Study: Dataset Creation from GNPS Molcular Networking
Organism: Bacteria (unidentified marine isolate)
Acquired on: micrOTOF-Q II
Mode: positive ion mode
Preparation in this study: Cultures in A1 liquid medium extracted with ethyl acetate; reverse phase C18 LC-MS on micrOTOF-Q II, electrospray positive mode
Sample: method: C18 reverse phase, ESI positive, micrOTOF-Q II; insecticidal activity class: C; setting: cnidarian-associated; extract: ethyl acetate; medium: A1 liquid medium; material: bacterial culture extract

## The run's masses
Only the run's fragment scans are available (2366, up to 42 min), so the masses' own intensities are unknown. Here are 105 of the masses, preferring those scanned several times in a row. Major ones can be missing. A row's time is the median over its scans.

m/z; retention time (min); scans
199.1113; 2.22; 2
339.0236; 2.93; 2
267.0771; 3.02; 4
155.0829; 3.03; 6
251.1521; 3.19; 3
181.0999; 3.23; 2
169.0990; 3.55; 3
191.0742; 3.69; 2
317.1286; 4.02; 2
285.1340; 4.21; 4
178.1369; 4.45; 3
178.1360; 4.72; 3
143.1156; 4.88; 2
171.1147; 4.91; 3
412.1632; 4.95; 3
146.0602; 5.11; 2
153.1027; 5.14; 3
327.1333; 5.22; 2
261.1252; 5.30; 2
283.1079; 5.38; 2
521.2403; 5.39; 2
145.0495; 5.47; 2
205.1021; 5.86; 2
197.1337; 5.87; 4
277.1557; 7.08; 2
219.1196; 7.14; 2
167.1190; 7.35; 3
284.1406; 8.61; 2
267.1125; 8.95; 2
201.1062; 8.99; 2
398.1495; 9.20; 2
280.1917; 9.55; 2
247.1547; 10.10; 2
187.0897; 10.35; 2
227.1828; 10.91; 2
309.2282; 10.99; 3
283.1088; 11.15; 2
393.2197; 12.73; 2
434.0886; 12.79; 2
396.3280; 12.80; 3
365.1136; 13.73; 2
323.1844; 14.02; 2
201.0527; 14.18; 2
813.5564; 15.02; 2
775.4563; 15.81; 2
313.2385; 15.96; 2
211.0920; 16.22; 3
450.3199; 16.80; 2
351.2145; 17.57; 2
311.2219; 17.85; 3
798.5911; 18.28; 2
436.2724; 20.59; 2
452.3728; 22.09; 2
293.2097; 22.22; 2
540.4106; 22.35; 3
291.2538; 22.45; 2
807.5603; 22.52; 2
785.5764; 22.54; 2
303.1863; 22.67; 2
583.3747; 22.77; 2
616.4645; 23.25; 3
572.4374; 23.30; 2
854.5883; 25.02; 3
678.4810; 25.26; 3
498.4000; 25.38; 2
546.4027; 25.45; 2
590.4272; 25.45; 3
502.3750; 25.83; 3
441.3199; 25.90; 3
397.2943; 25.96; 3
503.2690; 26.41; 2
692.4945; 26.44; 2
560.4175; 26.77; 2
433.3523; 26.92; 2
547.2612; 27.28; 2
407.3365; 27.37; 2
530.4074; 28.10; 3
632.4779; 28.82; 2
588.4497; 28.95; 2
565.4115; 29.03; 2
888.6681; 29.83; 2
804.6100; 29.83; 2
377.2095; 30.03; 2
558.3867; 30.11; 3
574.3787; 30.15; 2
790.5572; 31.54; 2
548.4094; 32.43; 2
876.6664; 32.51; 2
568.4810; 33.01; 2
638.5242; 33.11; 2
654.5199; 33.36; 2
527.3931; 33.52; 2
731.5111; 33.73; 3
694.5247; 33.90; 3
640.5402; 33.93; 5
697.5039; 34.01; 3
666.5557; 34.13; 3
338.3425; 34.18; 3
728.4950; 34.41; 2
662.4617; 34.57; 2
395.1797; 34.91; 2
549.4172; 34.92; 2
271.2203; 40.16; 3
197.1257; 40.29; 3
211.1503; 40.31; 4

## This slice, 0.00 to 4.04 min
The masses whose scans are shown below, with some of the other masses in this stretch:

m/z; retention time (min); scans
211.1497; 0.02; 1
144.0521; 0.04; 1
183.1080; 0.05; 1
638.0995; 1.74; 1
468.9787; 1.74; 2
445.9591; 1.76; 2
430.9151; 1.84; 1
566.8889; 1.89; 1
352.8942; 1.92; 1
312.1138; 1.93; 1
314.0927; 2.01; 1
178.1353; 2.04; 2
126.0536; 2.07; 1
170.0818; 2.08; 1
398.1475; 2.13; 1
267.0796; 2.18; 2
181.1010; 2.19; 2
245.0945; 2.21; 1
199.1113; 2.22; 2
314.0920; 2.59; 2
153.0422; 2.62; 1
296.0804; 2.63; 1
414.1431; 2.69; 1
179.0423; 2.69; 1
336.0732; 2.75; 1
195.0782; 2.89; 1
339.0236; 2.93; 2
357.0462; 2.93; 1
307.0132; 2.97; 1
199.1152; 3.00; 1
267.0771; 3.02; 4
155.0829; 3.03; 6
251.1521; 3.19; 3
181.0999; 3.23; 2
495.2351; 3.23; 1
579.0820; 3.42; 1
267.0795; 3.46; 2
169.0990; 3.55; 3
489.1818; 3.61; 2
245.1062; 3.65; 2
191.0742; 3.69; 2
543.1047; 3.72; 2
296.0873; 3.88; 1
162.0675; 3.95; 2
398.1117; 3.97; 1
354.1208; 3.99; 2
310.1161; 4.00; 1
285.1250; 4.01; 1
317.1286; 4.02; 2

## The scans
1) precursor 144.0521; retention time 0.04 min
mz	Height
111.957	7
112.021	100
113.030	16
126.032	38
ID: Best ion formula, uncertain: C3H6N5O2+. Much of the strong signal is not assigned to this ion.

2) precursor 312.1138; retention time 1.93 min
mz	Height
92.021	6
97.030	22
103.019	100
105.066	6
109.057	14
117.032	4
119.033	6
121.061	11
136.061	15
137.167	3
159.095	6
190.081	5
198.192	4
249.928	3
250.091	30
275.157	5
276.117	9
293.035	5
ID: Best ion formula, uncertain: C12H18N5O3S+. Class: 5'-deoxyribonucleosides.
Peak formulas, by exact mass:
- m/z 250.091 C10H12N5O3+
- m/z 159.095 C7H15N2S+
- m/z 136.061 C5H6N5+
- m/z 121.061 C3H9N2O3+
- m/z 105.066 C3H9N2O2+

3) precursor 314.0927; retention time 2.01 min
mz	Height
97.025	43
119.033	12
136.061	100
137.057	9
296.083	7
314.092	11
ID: Ion C11H16N5O4S+, likely [M+H]+ of C11H15N5O4S; structure open.
Peak formulas, by exact mass:
- m/z 314.092 precursor
- m/z 136.061 C5H6N5+
- m/z 119.033 C4H7O4+

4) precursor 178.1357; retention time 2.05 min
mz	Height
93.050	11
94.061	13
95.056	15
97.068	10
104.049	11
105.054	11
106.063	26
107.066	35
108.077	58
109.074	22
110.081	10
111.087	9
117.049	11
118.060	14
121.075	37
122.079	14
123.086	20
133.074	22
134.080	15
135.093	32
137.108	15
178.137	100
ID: Fragments with one fitting formula: 137.108 C8H13N2+.

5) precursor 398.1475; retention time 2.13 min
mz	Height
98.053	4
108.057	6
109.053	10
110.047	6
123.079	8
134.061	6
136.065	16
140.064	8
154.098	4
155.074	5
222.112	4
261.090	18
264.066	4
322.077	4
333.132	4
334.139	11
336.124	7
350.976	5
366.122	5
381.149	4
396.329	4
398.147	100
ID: Losses from the precursor: C6H8O6 to 222.112.

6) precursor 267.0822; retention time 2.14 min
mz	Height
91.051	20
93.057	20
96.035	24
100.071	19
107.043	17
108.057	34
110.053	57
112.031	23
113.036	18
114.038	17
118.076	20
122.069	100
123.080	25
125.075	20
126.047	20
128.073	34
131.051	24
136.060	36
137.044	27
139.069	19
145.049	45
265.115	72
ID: Not annotated.

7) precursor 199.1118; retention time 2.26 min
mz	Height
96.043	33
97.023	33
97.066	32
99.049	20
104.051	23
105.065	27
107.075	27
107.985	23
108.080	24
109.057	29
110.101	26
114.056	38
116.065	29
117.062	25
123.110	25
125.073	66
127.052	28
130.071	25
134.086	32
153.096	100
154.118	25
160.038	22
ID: Unassigned.

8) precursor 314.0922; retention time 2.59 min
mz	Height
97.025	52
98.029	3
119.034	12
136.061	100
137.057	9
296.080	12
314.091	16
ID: Ion C11H16N5O4S+, likely [M+H]+ of C11H15N5O4S; structure open. Class: 5'-deoxyribonucleosides.
Peak formulas, by exact mass:
- m/z 314.091 precursor
- m/z 296.080 C11H14N5O3S+
- m/z 136.061 C5H6N5+

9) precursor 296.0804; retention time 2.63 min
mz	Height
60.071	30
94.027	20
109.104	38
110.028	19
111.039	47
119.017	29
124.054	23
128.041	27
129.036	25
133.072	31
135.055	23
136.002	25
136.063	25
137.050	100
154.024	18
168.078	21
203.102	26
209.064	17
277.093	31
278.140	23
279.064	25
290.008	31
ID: Best ion formula, uncertain: C11H14N5O3S+. This ion alone may not settle the call.

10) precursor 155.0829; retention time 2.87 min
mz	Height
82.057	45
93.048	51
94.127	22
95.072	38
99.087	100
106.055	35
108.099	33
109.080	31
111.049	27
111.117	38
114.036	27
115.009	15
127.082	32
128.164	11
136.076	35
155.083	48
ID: Best ion formula, uncertain: C7H11N2O2+. A better scan would help confirm this. Much of the strong signal is not assigned to this ion.

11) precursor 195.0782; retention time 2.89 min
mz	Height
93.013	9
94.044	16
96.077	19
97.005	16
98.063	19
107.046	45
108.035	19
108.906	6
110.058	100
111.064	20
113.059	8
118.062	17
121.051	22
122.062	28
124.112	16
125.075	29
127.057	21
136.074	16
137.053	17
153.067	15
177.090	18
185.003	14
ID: Losses from the precursor: C2H2O to 153.067.

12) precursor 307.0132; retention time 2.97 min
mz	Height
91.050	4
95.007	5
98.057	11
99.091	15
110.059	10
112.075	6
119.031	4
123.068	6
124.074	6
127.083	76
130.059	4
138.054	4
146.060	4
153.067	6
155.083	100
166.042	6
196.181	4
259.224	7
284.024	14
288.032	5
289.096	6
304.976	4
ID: Fragments with one fitting formula: 99.091 C5H11N2+.

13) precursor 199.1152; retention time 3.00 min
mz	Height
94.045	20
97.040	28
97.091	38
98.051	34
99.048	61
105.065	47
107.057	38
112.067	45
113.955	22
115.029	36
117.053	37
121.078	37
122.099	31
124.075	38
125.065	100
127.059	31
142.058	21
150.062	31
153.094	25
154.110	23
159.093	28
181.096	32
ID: Fragments with one fitting formula: 105.065 C3H9N2O2+.

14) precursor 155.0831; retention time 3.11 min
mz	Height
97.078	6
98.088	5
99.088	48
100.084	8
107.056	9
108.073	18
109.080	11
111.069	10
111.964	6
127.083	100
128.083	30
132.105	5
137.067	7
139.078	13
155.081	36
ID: Best ion formula, uncertain: C7H11N2O2+. A better scan would help confirm this. Much of the strong signal is not assigned to this ion.

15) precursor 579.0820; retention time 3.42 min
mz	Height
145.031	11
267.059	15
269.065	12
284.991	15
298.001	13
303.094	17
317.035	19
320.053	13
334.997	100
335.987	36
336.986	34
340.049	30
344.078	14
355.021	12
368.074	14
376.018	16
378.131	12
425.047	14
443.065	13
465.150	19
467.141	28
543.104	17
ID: No confident match or formula.

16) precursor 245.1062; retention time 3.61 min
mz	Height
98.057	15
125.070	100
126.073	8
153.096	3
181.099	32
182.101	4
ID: Ranked ion formulas (unconfirmed): C11H18ClN2O2+, score 0.19.

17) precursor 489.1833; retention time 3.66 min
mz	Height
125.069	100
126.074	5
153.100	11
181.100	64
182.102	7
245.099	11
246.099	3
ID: Best ion formula, uncertain: C20H33N4O6S2+.
Peak formulas, by exact mass:
- m/z 245.099 C15H17OS+
- m/z 125.069 C6H9N2O+

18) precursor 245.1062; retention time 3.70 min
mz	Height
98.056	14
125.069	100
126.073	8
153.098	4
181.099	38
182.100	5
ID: Ranked ion formulas (unconfirmed): C11H18ClN2O2+, score 0.14.

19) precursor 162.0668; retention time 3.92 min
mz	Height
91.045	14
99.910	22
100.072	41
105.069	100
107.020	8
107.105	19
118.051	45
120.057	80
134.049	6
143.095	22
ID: Ion formula C8H8N3O+; adduct and structure open. A better scan would help confirm this. Much of the strong signal is not assigned to this ion.

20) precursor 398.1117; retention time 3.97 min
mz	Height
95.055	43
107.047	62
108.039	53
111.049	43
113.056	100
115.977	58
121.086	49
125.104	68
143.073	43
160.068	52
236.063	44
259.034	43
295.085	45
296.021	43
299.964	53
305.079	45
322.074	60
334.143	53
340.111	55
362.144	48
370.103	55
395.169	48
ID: Not annotated.

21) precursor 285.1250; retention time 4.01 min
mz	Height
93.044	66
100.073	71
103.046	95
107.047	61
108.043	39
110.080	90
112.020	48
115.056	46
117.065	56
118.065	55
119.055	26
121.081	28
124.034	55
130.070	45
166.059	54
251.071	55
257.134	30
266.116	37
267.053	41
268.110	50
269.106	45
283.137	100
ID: Fragments with one fitting formula: 118.065 C8H8N+, 93.044 C5H5N2+.

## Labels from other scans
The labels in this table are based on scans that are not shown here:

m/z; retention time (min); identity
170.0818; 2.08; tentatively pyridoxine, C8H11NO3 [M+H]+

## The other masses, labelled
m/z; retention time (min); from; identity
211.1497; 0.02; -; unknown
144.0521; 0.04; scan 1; tentatively C3H6N5O2+ (the spectrum may be mixed)
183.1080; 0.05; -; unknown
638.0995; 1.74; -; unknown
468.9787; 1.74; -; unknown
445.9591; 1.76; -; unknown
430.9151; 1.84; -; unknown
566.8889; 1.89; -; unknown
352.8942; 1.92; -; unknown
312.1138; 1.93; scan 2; tentatively C12H18N5O3S+
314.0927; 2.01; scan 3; probably C11H15N5O4S [M+H]+
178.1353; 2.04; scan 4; unknown
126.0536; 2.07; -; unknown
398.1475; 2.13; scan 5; unknown
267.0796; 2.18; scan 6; unknown
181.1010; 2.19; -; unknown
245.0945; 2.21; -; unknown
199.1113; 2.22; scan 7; unknown
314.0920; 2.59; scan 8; probably C11H15N5O4S [M+H]+
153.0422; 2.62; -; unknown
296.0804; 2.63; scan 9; tentatively C11H14N5O3S+
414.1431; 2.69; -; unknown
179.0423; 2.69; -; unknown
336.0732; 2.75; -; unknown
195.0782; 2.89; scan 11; unknown
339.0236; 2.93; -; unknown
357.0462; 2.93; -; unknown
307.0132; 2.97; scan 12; unknown
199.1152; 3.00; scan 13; unknown
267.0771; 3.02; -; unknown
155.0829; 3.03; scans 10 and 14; tentatively C7H11N2O2+ (the spectrum may be mixed)
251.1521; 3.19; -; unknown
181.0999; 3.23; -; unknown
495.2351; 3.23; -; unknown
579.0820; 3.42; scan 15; unknown
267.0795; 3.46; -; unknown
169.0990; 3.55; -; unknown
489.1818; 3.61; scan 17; tentatively C20H33N4O6S2+
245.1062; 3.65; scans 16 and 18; unknown
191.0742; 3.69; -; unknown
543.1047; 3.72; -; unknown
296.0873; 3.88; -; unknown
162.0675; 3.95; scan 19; probably C8H8N3O+ (the spectrum may be mixed)
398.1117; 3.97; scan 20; unknown
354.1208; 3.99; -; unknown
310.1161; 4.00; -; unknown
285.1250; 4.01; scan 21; unknown
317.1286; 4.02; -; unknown